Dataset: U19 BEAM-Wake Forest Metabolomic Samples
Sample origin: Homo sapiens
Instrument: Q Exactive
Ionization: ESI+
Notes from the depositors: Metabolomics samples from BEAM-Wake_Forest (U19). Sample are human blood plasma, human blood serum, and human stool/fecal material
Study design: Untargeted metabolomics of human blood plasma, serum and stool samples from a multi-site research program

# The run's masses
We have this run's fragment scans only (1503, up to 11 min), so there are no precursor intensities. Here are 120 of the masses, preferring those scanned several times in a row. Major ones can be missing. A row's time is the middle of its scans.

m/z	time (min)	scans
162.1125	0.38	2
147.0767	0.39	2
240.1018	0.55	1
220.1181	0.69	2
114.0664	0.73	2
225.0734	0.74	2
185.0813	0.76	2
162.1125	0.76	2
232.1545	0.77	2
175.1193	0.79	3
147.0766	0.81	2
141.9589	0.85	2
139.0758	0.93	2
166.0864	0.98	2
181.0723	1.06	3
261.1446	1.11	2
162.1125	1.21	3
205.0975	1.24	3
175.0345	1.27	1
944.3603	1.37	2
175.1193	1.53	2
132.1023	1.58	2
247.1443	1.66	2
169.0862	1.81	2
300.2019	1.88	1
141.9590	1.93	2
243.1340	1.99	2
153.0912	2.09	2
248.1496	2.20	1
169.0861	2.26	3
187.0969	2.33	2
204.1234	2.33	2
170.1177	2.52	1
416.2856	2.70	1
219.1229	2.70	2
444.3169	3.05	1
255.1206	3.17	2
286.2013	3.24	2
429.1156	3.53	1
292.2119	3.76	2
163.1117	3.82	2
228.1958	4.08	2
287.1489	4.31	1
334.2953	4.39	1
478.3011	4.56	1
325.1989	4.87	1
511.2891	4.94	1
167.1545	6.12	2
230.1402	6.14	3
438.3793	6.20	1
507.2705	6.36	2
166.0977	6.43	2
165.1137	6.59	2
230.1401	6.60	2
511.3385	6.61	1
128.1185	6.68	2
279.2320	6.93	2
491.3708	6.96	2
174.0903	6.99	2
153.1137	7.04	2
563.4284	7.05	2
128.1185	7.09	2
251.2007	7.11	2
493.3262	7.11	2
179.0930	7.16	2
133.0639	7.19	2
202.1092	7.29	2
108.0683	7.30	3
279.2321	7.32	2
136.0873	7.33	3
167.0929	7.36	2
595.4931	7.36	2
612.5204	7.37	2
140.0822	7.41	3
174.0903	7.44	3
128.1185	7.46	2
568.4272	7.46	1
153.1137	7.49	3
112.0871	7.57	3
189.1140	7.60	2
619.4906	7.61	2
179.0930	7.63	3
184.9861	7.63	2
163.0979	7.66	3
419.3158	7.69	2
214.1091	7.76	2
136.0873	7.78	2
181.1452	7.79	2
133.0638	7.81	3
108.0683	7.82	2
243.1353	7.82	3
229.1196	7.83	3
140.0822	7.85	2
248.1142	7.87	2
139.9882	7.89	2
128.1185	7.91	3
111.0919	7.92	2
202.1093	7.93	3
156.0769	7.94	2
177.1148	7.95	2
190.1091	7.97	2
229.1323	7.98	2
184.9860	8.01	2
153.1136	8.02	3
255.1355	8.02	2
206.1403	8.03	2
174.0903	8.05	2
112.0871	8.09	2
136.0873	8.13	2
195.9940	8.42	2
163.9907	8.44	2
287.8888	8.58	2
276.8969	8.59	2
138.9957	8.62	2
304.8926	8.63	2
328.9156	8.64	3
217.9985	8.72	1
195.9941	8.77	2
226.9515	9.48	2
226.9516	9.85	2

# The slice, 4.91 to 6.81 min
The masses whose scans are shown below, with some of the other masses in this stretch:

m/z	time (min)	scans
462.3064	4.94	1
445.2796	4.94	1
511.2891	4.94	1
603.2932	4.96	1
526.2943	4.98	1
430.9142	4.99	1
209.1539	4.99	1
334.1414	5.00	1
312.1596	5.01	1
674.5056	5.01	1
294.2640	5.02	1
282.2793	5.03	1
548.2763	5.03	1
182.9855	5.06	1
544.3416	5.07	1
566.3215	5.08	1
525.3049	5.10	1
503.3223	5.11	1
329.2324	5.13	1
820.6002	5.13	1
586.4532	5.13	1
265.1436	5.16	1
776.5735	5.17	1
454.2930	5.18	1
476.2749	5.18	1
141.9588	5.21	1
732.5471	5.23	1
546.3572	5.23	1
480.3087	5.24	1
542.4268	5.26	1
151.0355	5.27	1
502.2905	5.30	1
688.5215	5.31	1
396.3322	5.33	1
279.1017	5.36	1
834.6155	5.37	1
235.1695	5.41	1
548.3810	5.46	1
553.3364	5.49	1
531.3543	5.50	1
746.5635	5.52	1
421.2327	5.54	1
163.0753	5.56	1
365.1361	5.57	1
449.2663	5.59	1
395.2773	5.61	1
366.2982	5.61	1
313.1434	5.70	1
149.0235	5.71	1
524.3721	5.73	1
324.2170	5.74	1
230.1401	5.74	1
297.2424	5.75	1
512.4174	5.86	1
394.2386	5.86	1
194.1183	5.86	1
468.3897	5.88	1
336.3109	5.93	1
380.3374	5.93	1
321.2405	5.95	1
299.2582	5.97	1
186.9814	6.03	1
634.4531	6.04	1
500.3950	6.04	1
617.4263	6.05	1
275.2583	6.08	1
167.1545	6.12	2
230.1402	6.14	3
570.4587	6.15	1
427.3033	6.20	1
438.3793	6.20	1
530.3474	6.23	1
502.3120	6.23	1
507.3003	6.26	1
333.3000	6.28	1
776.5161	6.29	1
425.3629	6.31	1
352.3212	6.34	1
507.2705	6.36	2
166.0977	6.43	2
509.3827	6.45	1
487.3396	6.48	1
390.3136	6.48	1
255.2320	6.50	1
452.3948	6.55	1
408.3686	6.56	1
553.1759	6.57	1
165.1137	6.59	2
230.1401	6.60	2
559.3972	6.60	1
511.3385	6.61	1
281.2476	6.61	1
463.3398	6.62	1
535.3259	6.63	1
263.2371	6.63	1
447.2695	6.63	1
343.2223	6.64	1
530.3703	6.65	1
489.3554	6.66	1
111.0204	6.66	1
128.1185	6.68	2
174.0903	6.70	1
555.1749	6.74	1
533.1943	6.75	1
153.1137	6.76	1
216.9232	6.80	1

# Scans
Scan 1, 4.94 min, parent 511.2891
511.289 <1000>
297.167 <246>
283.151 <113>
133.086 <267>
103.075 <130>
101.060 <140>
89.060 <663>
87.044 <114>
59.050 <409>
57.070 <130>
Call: C25H44NaO9+; most likely C25H44O9 as [M+Na]+. No structure assigned. This ion alone may not settle the call.
Annotated peaks:
  m/z 511.289 C25H44NaO9+ (precursor)
  m/z 297.167 C14H26NaO5+
  m/z 283.151 C13H24NaO5+
  m/z 133.086 C6H13O3+
  m/z 103.075 C5H11O2+
  m/z 101.060 C5H9O2+
  m/z 89.060 C4H9O2+
  m/z 87.044 C4H7O2+
  m/z 59.050 C3H7O+
  m/z 57.070 C4H9+

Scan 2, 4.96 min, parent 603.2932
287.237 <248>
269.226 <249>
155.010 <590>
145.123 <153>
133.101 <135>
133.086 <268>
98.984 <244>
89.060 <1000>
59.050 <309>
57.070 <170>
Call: Best ion formula, uncertain: C29H48O11P+. This ion alone may not settle the call.
Annotated peaks:
  m/z 287.237 C20H31O+
  m/z 269.226 C20H29+
  m/z 155.010 C3H8O5P+
  m/z 145.123 C8H17O2+
  m/z 133.101 C10H13+
  m/z 133.086 C6H13O3+
  m/z 98.984 H4O4P+
  m/z 89.060 C4H9O2+
  m/z 59.050 C3H7O+
  m/z 57.070 C4H9+

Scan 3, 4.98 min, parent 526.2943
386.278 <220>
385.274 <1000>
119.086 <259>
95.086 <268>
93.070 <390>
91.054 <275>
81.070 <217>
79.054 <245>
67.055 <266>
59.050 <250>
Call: Level 3: LPE 22:6 | C27H44NO7P | [M+H]+.
Annotated peaks:
  m/z 385.274 C25H37O3+
  m/z 119.086 C9H11+
  m/z 95.086 C7H11+
  m/z 93.070 C7H9+
  m/z 91.054 C7H7+
  m/z 81.070 C6H9+
  m/z 79.054 C6H7+
  m/z 67.055 C5H7+
  m/z 59.050 C3H7O+

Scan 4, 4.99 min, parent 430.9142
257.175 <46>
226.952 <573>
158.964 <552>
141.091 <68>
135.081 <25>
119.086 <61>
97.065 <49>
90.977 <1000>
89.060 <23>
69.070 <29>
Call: Likely salt cluster ion.

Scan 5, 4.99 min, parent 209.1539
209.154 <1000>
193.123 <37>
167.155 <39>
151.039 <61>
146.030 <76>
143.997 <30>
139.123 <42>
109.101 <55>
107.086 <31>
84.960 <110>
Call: Low-mass fragments fit 167.155 C10H19N2+, 139.123 C8H15N2+, 109.101 C8H13+, 107.086 C8H11+.

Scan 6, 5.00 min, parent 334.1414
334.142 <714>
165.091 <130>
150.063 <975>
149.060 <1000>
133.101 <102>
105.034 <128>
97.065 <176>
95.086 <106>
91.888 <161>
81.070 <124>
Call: Tentatively Piperettine, O=C(C=CC=CC=Cc1ccc2c(c1)OCO2)N1CCCCC1 (C19H21NO3, [M+Na]+). Class: Benzodioxoles. This ion alone may not settle the call.
Annotated peaks:
  m/z 334.142 C19H21NNaO3+ (precursor)
  m/z 165.091 C10H13O2+
  m/z 149.060 C9H9O2+
  m/z 133.101 C10H13+
  m/z 105.034 C7H5O+
  m/z 97.065 C6H9O+
  m/z 95.086 C7H11+
  m/z 81.070 C6H9+

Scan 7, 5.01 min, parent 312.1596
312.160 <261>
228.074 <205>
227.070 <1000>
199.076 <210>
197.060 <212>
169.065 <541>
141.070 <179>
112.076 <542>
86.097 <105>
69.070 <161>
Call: Elutes with scan 6, and together they fit one molecule, C19H21NO3, as [M+Na]+ there and [M+H]+ here. Likely Piperettine, O=C(C=CC=CC=Cc1ccc2c(c1)OCO2)N1CCCCC1 (C19H21NO3, [M+H]+).
Ranked candidates for C19H21NO3 [M+H]+:
  0.72 Piperettine, O=C(C=CC=CC=Cc1ccc2c(c1)OCO2)N1CCCCC1
  0.28 other
Annotated peaks:
  m/z 312.160 C19H22NO3+ (precursor)
  m/z 227.070 C14H11O3+ from *C(=O)C=CC=CC=Cc1ccc2c(c1)OCO2
  m/z 199.076 C13H11O2+ from *C=CC=CC=Cc1ccc2c(c1)OCO2
  m/z 197.060 C13H9O2+
  m/z 169.065 C12H9O+
  m/z 141.070 C11H9+
  m/z 112.076 C6H10NO+ from *C(=O)N1CCCCC1
  m/z 86.097 C5H12N+ from *N1CCCCC1
  m/z 69.070 C5H9+

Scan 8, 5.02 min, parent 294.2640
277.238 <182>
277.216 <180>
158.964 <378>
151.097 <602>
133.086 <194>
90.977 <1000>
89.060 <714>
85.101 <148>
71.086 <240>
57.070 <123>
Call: C15H36NO4+; most likely C15H32O4 as [M+NH4]+. No structure assigned. Class: Organooxygen compounds.
Ranked candidates for C15H32O4 [M+NH4]+:
  0.49 2-[2-(2-nonoxyethoxy)ethoxy]ethanol, CCCCCCCCCOCCOCCOCCO
  0.04 2-[2-[2-(7-methyloctoxy)ethoxy]ethoxy]ethanol, CC(C)CCCCCCOCCOCCOCCO
  0.04 2-[2-[2-(6-methyloctoxy)ethoxy]ethoxy]ethanol, CCC(C)CCCCCOCCOCCOCCO
  0.43 other
Annotated peaks:
  m/z 277.238 C15H33O4+ loss of NH3
  m/z 151.097 C6H15O4+
  m/z 85.101 C6H13+
  m/z 71.086 C5H11+
  m/z 57.070 C4H9+

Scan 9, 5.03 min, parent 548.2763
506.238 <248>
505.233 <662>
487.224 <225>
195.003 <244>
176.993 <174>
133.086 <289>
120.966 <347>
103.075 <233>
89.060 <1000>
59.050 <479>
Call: Elutes with scan 3, and together they fit one molecule, C27H44NO7P, as [M+H]+ there and [M+Na]+ here. A weak lead: LPE 22:6, C27H44NO7P, [M+Na]+.
Annotated peaks:
  m/z 505.233 C25H39NaO7P+ loss of C2H5N
  m/z 487.224 C25H37NaO6P+ loss of C2H7NO
  m/z 195.003 C3H9NaO6P+
  m/z 176.993 C3H7NaO5P+
  m/z 103.075 C5H11O2+
  m/z 59.050 C3H7O+

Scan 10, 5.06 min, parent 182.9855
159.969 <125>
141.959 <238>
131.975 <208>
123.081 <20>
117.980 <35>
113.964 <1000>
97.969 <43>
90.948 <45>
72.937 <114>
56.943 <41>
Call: Likely inorganic or metal-containing ion.

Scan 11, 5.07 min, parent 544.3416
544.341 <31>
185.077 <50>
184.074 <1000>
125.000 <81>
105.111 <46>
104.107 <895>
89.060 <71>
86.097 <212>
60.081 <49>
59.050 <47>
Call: Lipid: LPC 20:4 (C28H50NO7P, [M+H]+).
Annotated peaks:
  m/z 544.341 C28H51NO7P+ (precursor)
  m/z 184.074 C5H15NO4P+
  m/z 125.000 C2H6O4P+
  m/z 104.107 C5H14NO+
  m/z 86.097 C5H12N+
  m/z 60.081 C3H10N+
  m/z 59.050 C3H7O+

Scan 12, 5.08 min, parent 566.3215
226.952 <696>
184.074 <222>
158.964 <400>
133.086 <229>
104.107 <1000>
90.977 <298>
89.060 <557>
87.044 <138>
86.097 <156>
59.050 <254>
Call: Elutes with scan 11, and the two masses fit one molecule, C28H50NO7P, as [M+H]+ there and [M+Na]+ here. A weak lead: LPC 20:4, C28H50NO7P, [M+Na]+.
Annotated peaks:
  m/z 104.107 C5H14NO+
  m/z 87.044 C4H7O2+
  m/z 86.097 C5H12N+
  m/z 59.050 C3H7O+

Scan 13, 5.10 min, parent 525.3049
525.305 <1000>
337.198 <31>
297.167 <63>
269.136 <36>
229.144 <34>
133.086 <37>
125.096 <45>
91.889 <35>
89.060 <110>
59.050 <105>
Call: Best ion formula, uncertain: C26H46NaO9+. This ion alone may not settle the call.
Annotated peaks:
  m/z 525.305 C26H46NaO9+ (precursor)
  m/z 337.198 C17H30NaO5+
  m/z 297.167 C14H26NaO5+
  m/z 269.136 C12H22NaO5+
  m/z 229.144 C12H21O4+
  m/z 133.086 C6H13O3+
  m/z 125.096 C8H13O+
  m/z 89.060 C4H9O2+
  m/z 59.050 C3H7O+

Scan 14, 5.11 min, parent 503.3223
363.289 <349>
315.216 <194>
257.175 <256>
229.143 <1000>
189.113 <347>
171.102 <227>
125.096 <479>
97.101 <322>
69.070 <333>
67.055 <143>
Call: C26H47O9+; most likely C26H46O9 as [M+H]+. No structure assigned.
Annotated peaks:
  m/z 363.289 C23H39O3+
  m/z 315.216 C17H31O5+
  m/z 257.175 C14H25O4+
  m/z 229.143 C12H21O4+
  m/z 189.113 C9H17O4+
  m/z 171.102 C9H15O3+
  m/z 125.096 C8H13O+
  m/z 97.101 C7H13+
  m/z 69.070 C5H9+
  m/z 67.055 C5H7+

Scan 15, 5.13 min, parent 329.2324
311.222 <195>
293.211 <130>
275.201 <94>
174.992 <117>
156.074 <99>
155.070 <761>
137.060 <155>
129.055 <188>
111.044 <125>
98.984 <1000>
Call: Best ion formula, uncertain: C18H33O5+.
Annotated peaks:
  m/z 311.222 C18H31O4+ loss of H2O
  m/z 293.211 C18H29O3+ loss of 2 H2O
  m/z 275.201 C18H27O2+ loss of 3 H2O
  m/z 155.070 C8H11O3+
  m/z 137.060 C8H9O2+
  m/z 129.055 C6H9O3+
  m/z 111.044 C6H7O2+

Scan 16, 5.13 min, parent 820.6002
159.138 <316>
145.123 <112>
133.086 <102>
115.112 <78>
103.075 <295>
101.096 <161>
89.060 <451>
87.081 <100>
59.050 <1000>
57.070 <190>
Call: Best ion formula, uncertain: C40H86NO15+.
Annotated peaks:
  m/z 159.138 C9H19O2+
  m/z 145.123 C8H17O2+
  m/z 133.086 C6H13O3+
  m/z 115.112 C7H15O+
  m/z 103.075 C5H11O2+
  m/z 101.096 C6H13O+
  m/z 89.060 C4H9O2+
  m/z 87.081 C5H11O+
  m/z 59.050 C3H7O+
  m/z 57.070 C4H9+

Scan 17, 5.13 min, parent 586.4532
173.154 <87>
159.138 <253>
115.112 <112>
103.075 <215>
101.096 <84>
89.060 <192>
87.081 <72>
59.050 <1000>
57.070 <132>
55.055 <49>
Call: C29H64NO10+; most likely C29H60O10 as [M+NH4]+. No structure assigned. Class: Organooxygen compounds.
Annotated peaks:
  m/z 173.154 C10H21O2+
  m/z 159.138 C9H19O2+
  m/z 115.112 C7H15O+
  m/z 103.075 C5H11O2+
  m/z 101.096 C6H13O+
  m/z 89.060 C4H9O2+
  m/z 87.081 C5H11O+
  m/z 59.050 C3H7O+
  m/z 57.070 C4H9+
  m/z 55.055 C4H7+

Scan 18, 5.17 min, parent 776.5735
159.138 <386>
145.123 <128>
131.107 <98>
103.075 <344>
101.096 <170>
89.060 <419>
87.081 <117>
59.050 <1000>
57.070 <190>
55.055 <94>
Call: C38H82NO14+; most likely C38H78O14 as [M+NH4]+. No structure assigned.
Annotated peaks:
  m/z 159.138 C9H19O2+
  m/z 145.123 C8H17O2+
  m/z 131.107 C7H15O2+
  m/z 103.075 C5H11O2+
  m/z 101.096 C6H13O+
  m/z 89.060 C4H9O2+
  m/z 87.081 C5H11O+
  m/z 59.050 C3H7O+
  m/z 57.070 C4H9+
  m/z 55.055 C4H7+

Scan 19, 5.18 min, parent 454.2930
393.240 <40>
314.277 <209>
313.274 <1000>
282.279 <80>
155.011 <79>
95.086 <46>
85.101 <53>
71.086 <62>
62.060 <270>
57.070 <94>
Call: Lipid: LPE 16:0 (C21H44NO7P, [M+H]+). Branching and the place of the chain on the backbone are not determined.
Annotated peaks:
  m/z 313.274 C19H37O3+
  m/z 282.279 C18H36NO+
  m/z 155.011 C3H8O5P+
  m/z 95.086 C7H11+
  m/z 85.101 C6H13+
  m/z 71.086 C5H11+
  m/z 62.060 C2H8NO+
  m/z 57.070 C4H9+

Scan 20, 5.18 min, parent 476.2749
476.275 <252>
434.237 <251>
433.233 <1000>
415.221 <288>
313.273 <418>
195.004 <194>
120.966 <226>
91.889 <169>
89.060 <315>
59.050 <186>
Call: Comes out with scan 19, and together they fit one molecule, C21H44NO7P, as [M+H]+ there and [M+Na]+ here. Likely the lipid LPE 16:0 (C21H44NO7P, [M+Na]+).
Annotated peaks:
  m/z 476.275 C21H44NNaO7P+ (precursor)
  m/z 433.233 C19H39NaO7P+ loss of C2H5N
  m/z 313.273 C19H37O3+
  m/z 195.004 C3H9NaO6P+
  m/z 89.060 C4H9O2+
  m/z 59.050 C3H7O+

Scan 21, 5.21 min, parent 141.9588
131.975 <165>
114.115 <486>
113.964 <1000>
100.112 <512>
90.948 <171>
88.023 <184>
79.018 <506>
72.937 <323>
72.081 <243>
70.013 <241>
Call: Likely iron adduct ion: FeC3H4NO2+. A better scan would help confirm this.

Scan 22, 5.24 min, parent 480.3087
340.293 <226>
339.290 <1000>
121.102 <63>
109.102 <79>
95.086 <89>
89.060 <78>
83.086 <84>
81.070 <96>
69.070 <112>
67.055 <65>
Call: Lipid: LPE 18:1 (C23H46NO7P, [M+H]+). Double-bond position and branching are not determined.
Annotated peaks:
  m/z 339.290 C21H39O3+
  m/z 121.102 C9H13+
  m/z 109.102 C8H13+
  m/z 95.086 C7H11+
  m/z 89.060 C4H9O2+
  m/z 83.086 C6H11+
  m/z 81.070 C6H9+
  m/z 69.070 C5H9+
  m/z 67.055 C5H7+

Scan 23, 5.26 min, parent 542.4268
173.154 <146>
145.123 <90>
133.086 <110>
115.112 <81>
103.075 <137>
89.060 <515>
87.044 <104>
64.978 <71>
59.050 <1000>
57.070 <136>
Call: Best ion formula, uncertain: C27H60NO9+. The call may need more than this one scan.
Ranked candidates for C27H56O9 [M+NH4]+:
  0.15 CCCOC(C)COC(C)COC(C)COC(C)COC(C)COC(C)COC(C)COC(C)CO
  0.11 CC(O)COC(C)COC(C)COC(C)COC(C)COC(C)COC(C)COC(C)COC(C)C (in silico)
  0.74 other
Annotated peaks:
  m/z 173.154 C10H21O2+
  m/z 145.123 C8H17O2+
  m/z 133.086 C6H13O3+
  m/z 115.112 C7H15O+
  m/z 103.075 C5H11O2+
  m/z 89.060 C4H9O2+
  m/z 87.044 C4H7O2+
  m/z 59.050 C3H7O+
  m/z 57.070 C4H9+

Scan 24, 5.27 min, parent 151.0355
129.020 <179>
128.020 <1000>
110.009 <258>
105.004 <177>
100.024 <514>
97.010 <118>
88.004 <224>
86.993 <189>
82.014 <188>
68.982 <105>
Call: Likely magnesium adduct ion: MgC5H7N2O2+.

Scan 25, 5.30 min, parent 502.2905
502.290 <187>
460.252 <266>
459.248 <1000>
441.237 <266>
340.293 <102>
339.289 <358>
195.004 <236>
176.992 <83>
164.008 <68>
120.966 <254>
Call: Elutes with scan 22, and together they fit one molecule, C23H46NO7P, as [M+H]+ there and [M+Na]+ here. LPE 18:1, C23H46NO7P, [M+Na]+ (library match). The chain is known only by its carbons and double bonds. Belongs to lysophosphatidylethanolamine.
Annotated peaks:
  m/z 502.290 C23H46NNaO7P+ (precursor)
  m/z 459.248 C21H41NaO7P+ loss of C2H5N
  m/z 441.237 C21H39NaO6P+ loss of C2H7NO
  m/z 339.289 C21H39O3+
  m/z 195.004 C3H9NaO6P+
  m/z 176.992 C3H7NaO5P+
  m/z 164.008 C2H8NNaO4P+

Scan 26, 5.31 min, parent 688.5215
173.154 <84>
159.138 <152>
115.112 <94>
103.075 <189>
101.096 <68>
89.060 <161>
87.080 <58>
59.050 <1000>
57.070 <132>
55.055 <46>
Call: C34H74NO12+; most likely C34H70O12 as [M+NH4]+. No structure assigned.
Annotated peaks:
  m/z 173.154 C10H21O2+
  m/z 159.138 C9H19O2+
  m/z 115.112 C7H15O+
  m/z 103.075 C5H11O2+
  m/z 101.096 C6H13O+
  m/z 89.060 C4H9O2+
  m/z 87.080 C5H11O+
  m/z 59.050 C3H7O+
  m/z 57.070 C4H9+
  m/z 55.055 C4H7+

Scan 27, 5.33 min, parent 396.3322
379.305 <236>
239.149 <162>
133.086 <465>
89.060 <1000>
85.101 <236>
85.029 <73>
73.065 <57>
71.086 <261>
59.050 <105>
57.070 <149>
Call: [M+NH4]+ of C20H42O6; a weak lead is 2-[2-[2-[2-(2-decoxyethoxy)ethoxy]ethoxy]ethoxy]ethanol, CCCCCCCCCCOCCOCCOCCOCCOCCO or something close to it.
Annotated peaks:
  m/z 379.305 C20H43O6+ loss of NH3
  m/z 239.149 C10H23O6+
  m/z 133.086 C6H13O3+
  m/z 89.060 C4H9O2+
  m/z 85.101 C6H13+
  m/z 85.029 C4H5O2+
  m/z 73.065 C4H9O+
  m/z 71.086 C5H11+
  m/z 59.050 C3H7O+
  m/z 57.070 C4H9+

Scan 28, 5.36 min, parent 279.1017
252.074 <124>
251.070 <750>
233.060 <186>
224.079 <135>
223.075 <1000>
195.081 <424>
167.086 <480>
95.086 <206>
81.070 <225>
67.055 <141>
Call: C18H15O3+; most likely C18H14O3 as [M+H]+. No structure assigned.
Ranked candidates for C18H14O3 [M+H]+:
  0.34 2-ethoxy-3-phenylnaphthalene-1,4-dione, CCOC1=C(c2ccccc2)C(=O)c2ccccc2C1=O
  0.12 2-ethoxy-6-phenylnaphthalene-1,4-dione, CCOC1=CC(=O)c2cc(-c3ccccc3)ccc2C1=O
  0.05 2-(4-ethoxyphenyl)naphthalene-1,4-dione, CCOc1ccc(C2=CC(=O)c3ccccc3C2=O)cc1
  0.03 2-ethoxy-5-phenylnaphthalene-1,4-dione, CCOC1=CC(=O)c2c(cccc2-c2ccccc2)C1=O
  0.46 other
Annotated peaks:
  m/z 251.070 C16H11O3+ loss of C2H4
  m/z 233.060 C16H9O2+ loss of C2H6O
  m/z 223.075 C15H11O2+ loss of C3H4O
  m/z 195.081 C14H11O+ loss of C4H4O2
  m/z 167.086 C13H11+
  m/z 81.070 C6H9+
  m/z 67.055 C5H7+

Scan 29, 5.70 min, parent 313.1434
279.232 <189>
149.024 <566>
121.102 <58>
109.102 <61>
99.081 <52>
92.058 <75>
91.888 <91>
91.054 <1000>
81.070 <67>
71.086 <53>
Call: The ion is C19H21O4+. Class: Benzene and substituted derivatives.
Annotated peaks:
  m/z 149.024 C8H5O3+
  m/z 121.102 C9H13+
  m/z 109.102 C8H13+
  m/z 99.081 C6H11O+
  m/z 91.054 C7H7+
  m/z 81.070 C6H9+
  m/z 71.086 C5H11+

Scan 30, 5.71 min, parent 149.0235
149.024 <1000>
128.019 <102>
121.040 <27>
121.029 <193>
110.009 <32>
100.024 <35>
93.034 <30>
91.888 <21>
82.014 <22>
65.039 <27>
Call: The ion is C8H5O3+. Possibly formed in the source.
Annotated peaks:
  m/z 149.024 C8H5O3+ (precursor)
  m/z 121.029 C7H5O2+ loss of CO
  m/z 93.034 C6H5O+ loss of C2O2
  m/z 65.039 C5H5+ loss of C3O3

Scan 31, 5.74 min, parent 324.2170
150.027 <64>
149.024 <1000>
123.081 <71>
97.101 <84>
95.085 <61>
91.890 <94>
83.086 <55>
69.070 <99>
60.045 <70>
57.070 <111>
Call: C18H30NO4+; most likely C18H26O4 as [M+NH4]+. No structure assigned.
Ranked candidates for C18H26O4 [M+NH4]+:
  0.14 Dipentyl phthalate, CCCCCOC(=O)c1ccccc1C(=O)OCCCCC
  0.03 Monoisodecyl phthalate, CC(C)CCCCCCCOC(=O)c1ccccc1C(=O)O
  0.83 other
Annotated peaks:
  m/z 149.024 C8H5O3+
  m/z 123.081 C8H11O+
  m/z 97.101 C7H13+
  m/z 95.085 C7H11+
  m/z 83.086 C6H11+
  m/z 69.070 C5H9+
  m/z 57.070 C4H9+

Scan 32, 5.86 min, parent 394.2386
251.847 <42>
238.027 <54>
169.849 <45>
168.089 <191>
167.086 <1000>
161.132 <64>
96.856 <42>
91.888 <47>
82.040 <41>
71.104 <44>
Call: Low-mass fragments fit 161.132 C12H17+. Candidate ion formulas, none certain: C25H32NO3+, score 0.28.

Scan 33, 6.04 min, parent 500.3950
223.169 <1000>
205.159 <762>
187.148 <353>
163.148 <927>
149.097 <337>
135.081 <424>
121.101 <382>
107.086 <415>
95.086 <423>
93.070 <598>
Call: C28H54NO6+; most likely C28H50O6 as [M+NH4]+. No structure assigned.
Annotated peaks:
  m/z 223.169 C14H23O2+
  m/z 205.159 C14H21O+
  m/z 187.148 C14H19+
  m/z 163.148 C12H19+
  m/z 149.097 C10H13O+
  m/z 135.081 C9H11O+
  m/z 121.101 C9H13+
  m/z 107.086 C8H11+
  m/z 95.086 C7H11+
  m/z 93.070 C7H9+

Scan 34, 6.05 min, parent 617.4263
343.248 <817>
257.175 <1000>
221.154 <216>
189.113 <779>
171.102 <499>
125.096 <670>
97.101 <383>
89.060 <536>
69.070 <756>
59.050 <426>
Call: C33H61O10+; most likely C33H60O10 as [M+H]+. No structure assigned.
Annotated peaks:
  m/z 343.248 C19H35O5+
  m/z 257.175 C14H25O4+
  m/z 221.154 C14H21O2+
  m/z 189.113 C9H17O4+
  m/z 171.102 C9H15O3+
  m/z 125.096 C8H13O+
  m/z 97.101 C7H13+
  m/z 89.060 C4H9O2+
  m/z 69.070 C5H9+
  m/z 59.050 C3H7O+

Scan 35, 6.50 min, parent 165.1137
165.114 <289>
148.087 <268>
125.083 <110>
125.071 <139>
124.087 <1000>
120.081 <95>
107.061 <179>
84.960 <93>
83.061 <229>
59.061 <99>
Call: The ion is C8H13N4+.
Annotated peaks:
  m/z 165.114 C8H13N4+ (precursor)
  m/z 148.087 C8H10N3+ loss of NH3
  m/z 125.083 C5H9N4+ loss of C3H4
  m/z 124.087 C6H10N3+ loss of C2H3N
  m/z 107.061 C6H7N2+ loss of C2H6N2
  m/z 83.061 C4H7N2+ loss of C4H6N2
  m/z 59.061 C2H7N2+

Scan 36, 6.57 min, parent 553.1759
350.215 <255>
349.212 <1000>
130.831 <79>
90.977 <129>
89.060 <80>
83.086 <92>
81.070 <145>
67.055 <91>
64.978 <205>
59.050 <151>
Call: Low-mass fragments fit 89.060 C4H9O2+, 83.086 C6H11+, 81.070 C6H9+, 67.055 C5H7+, 59.050 C3H7O+.

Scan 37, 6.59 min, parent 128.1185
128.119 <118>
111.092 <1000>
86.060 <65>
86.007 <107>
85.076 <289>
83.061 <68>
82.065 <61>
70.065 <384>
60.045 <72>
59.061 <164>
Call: The ion is C6H14N3+.
Ranked candidates for C6H13N3 [M+H]+:
  0.10 2-(2-methyl-4,5-dihydroimidazol-1-yl)ethanamine, CC1=NCCN1CCN
  0.90 other
Annotated peaks:
  m/z 128.119 C6H14N3+ (precursor)
  m/z 111.092 C6H11N2+ loss of NH3
  m/z 85.076 C4H9N2+ loss of C2H5N
  m/z 83.061 C4H7N2+ loss of C2H7N
  m/z 82.065 C5H8N+ loss of CH6N2
  m/z 70.065 C4H8N+ loss of C2H6N2
  m/z 59.061 C2H7N2+ loss of C4H7N

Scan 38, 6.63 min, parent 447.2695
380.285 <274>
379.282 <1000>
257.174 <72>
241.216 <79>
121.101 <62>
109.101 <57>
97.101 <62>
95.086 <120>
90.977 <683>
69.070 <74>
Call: Low-mass fragments fit 121.101 C9H13+, 109.101 C8H13+, 97.101 C7H13+, 95.086 C7H11+, 69.070 C5H9+.

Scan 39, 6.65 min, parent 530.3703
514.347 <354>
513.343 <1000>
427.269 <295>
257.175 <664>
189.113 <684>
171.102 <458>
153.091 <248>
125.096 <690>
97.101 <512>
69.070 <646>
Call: Best ion formula, uncertain: C28H52NO8+.
Annotated peaks:
  m/z 513.343 C28H49O8+ loss of NH3
  m/z 427.269 C23H39O7+
  m/z 257.175 C14H25O4+
  m/z 189.113 C9H17O4+
  m/z 171.102 C9H15O3+
  m/z 153.091 C9H13O2+
  m/z 125.096 C8H13O+
  m/z 97.101 C7H13+
  m/z 69.070 C5H9+

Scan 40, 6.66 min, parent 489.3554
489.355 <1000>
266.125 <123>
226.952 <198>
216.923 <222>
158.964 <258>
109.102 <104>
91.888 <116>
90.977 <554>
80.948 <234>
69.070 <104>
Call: The ion is C28H50NaO5+. This ion alone may not settle the call. Much of the strong signal is not assigned to this ion.

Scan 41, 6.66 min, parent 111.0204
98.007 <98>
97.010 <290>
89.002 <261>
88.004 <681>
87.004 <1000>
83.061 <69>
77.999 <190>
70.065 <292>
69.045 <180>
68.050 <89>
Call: No annotation.

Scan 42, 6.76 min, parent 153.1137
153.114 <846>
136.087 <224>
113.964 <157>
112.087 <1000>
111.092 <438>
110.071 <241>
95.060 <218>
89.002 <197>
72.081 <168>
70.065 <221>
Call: The ion is C7H13N4+.
Annotated peaks:
  m/z 153.114 C7H13N4+ (precursor)
  m/z 136.087 C7H10N3+ loss of NH3
  m/z 112.087 C5H10N3+ loss of C2H3N
  m/z 111.092 C6H11N2+ loss of CH2N2
  m/z 110.071 C5H8N3+ loss of C2H5N
  m/z 95.060 C5H7N2+ loss of C2H6N2
  m/z 72.081 C4H10N+ loss of C3H3N3
  m/z 70.065 C4H8N+ loss of C3H5N3

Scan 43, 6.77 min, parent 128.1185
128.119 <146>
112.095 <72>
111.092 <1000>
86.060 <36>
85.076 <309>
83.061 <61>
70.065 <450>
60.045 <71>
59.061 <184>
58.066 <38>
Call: The ion is C6H14N3+.
Ranked candidates for C6H13N3 [M+H]+:
  0.10 2-(2-methyl-4,5-dihydroimidazol-1-yl)ethanamine, CC1=NCCN1CCN
  0.90 other
Annotated peaks:
  m/z 128.119 C6H14N3+ (precursor)
  m/z 111.092 C6H11N2+ loss of NH3
  m/z 85.076 C4H9N2+ loss of C2H5N
  m/z 83.061 C4H7N2+ loss of C2H7N
  m/z 70.065 C4H8N+ loss of C2H6N2
  m/z 59.061 C2H7N2+ loss of C4H7N

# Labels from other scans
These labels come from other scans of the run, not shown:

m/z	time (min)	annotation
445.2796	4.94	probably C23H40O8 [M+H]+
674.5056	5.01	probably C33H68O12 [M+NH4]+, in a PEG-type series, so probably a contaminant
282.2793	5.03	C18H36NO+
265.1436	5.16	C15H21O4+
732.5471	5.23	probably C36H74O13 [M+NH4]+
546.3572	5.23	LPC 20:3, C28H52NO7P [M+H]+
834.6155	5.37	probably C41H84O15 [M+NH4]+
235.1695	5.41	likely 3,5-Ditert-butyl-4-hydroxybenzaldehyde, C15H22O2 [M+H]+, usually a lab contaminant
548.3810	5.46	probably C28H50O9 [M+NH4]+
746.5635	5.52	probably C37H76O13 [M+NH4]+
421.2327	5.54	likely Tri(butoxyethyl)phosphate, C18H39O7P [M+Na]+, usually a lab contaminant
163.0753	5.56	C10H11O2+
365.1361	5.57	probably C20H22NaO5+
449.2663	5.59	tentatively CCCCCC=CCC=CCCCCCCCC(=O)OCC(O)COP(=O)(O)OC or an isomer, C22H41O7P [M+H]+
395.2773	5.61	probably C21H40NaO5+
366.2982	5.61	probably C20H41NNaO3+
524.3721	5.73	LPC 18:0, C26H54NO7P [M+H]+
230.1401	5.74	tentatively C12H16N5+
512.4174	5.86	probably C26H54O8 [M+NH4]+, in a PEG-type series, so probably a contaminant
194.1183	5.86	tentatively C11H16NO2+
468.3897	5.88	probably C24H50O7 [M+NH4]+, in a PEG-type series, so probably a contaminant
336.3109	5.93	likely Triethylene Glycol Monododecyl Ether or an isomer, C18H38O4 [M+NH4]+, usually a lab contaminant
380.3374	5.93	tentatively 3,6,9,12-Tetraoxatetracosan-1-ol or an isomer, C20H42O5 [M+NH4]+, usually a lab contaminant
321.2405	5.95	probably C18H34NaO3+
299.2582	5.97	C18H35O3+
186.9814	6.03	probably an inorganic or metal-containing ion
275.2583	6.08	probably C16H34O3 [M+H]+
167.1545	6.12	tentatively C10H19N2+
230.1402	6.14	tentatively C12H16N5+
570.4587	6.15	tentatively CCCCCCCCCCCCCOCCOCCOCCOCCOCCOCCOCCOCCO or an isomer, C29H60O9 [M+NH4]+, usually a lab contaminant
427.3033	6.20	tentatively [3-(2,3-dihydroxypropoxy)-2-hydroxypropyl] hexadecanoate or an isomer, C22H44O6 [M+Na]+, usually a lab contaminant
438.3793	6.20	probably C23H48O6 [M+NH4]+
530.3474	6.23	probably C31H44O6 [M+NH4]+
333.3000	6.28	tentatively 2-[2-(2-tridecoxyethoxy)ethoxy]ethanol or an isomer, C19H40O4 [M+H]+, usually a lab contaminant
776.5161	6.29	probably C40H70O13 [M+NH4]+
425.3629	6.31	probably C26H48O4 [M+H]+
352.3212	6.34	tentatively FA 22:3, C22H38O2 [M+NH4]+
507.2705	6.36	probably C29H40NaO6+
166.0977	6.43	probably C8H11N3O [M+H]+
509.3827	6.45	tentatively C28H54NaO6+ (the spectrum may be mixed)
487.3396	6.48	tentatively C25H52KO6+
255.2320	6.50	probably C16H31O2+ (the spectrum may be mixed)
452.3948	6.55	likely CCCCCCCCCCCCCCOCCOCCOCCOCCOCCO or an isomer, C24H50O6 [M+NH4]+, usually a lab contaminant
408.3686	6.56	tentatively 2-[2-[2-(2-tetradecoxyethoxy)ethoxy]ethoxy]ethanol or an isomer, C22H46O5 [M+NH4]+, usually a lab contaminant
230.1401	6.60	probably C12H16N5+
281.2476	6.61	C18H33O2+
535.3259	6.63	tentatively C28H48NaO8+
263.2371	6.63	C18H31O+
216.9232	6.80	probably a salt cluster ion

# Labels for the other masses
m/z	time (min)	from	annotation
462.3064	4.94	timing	probably [M+NH4]+ of the molecule that gives 445.2796 (C23H40O8)
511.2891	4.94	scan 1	probably C25H44O9 [M+Na]+
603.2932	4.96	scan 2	tentatively C29H48O11P+
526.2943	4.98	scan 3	LPE 22:6, C27H44NO7P [M+H]+
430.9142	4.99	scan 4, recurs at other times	probably a salt cluster ion (perhaps background, or a peak's tail)
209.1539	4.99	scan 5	unassigned
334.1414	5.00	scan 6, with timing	probably [M+Na]+ of the molecule that gives 312.1596 (likely Piperettine)
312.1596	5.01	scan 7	likely Piperettine, C19H21NO3 [M+H]+
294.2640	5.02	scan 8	probably C15H32O4 [M+NH4]+
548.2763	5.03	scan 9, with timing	probably [M+Na]+ of the molecule that gives 526.2943 (LPE 22:6)
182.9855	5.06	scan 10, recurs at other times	probably an inorganic or metal-containing ion (perhaps background, or a peak's tail)
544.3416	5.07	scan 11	LPC 20:4, C28H50NO7P [M+H]+
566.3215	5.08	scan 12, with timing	probably [M+Na]+ of the molecule that gives 544.3416 (LPC 20:4)
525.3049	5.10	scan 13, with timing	probably [M+Na]+ of the molecule that gives 503.3223 (C26H46O9)
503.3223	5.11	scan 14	probably C26H46O9 [M+H]+
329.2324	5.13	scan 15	tentatively C18H33O5+
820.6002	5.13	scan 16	tentatively C40H86NO15+
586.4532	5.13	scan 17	probably C29H60O10 [M+NH4]+, in a PEG-type series, so probably a contaminant
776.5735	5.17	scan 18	probably C38H78O14 [M+NH4]+
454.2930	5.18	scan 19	LPE 16:0, C21H44NO7P [M+H]+
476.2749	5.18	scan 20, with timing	probably [M+Na]+ of the molecule that gives 454.2930 (LPE 16:0)
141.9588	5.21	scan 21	probably an iron adduct ion
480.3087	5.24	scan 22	LPE 18:1, C23H46NO7P [M+H]+
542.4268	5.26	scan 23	tentatively C27H60NO9+, in a PEG-type series, so probably a contaminant
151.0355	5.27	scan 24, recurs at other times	probably a magnesium adduct ion (perhaps background, or a peak's tail)
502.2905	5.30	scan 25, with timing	probably [M+Na]+ of the molecule that gives 480.3087 (LPE 18:1)
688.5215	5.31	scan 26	probably C34H70O12 [M+NH4]+
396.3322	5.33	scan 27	tentatively 2-[2-[2-[2-(2-decoxyethoxy)ethoxy]ethoxy]ethoxy]ethanol or an isomer, C20H42O6 [M+NH4]+, usually a lab contaminant
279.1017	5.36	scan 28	probably C18H14O3 [M+H]+
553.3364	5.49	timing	probably [M+Na]+ of the molecule that gives 548.3810 (C28H50O9)
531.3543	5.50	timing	probably [M+H]+ of the molecule that gives 548.3810 (C28H50O9)
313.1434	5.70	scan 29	C19H21O4+
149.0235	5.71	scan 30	C8H5O3+
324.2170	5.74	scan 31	probably C18H26O4 [M+NH4]+
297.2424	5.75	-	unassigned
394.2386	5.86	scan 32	unassigned
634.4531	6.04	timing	probably [M+NH4]+ of the molecule that gives 617.4263 (C33H60O10)
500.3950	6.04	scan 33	probably C28H50O6 [M+NH4]+
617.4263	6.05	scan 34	probably C33H60O10 [M+H]+
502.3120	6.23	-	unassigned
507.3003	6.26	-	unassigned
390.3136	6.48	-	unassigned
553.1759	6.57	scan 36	unassigned
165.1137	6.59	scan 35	C8H13N4+
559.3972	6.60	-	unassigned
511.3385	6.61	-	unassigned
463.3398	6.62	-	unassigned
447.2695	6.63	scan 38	unassigned
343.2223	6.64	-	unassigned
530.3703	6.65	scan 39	tentatively C28H52NO8+
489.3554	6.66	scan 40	probably C28H50NaO5+ (the spectrum may be mixed)
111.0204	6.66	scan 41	unassigned
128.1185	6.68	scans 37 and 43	C6H14N3+
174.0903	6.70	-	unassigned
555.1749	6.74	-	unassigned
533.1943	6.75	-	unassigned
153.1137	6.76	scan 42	C7H13N4+

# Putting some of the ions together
- At 4.94 min, 2 masses probably come from one molecule, C23H40O8: 445.2796 [M+H]+ and 462.3064 [M+NH4]+.
- At 4.98 min, 2 masses probably come from one molecule, LPE 22:6 (C27H44NO7P): 526.2943 [M+H]+ and 548.2763 [M+Na]+.
- At 5.01 min, 2 masses probably come from one molecule, likely Piperettine (C19H21NO3): 312.1596 [M+H]+ and 334.1414 [M+Na]+.
- At 5.07 min, 2 masses probably come from one molecule, LPC 20:4 (C28H50NO7P): 544.3416 [M+H]+ and 566.3215 [M+Na]+.
- At 5.11 min, 2 masses probably come from one molecule, C26H46O9: 503.3223 [M+H]+ and 525.3049 [M+Na]+.
- At 5.18 min, 2 masses probably come from one molecule, LPE 16:0 (C21H44NO7P): 454.2930 [M+H]+ and 476.2749 [M+Na]+.
- At 5.24 min, 2 masses probably come from one molecule, LPE 18:1 (C23H46NO7P): 480.3087 [M+H]+ and 502.2905 [M+Na]+.
- At 5.46 min, 3 masses probably come from one molecule, C28H50O9: 548.3810 [M+NH4]+, 531.3543 [M+H]+ and 553.3364 [M+Na]+.
- At 6.05 min, 2 masses probably come from one molecule, C33H60O10: 617.4263 [M+H]+ and 634.4531 [M+NH4]+.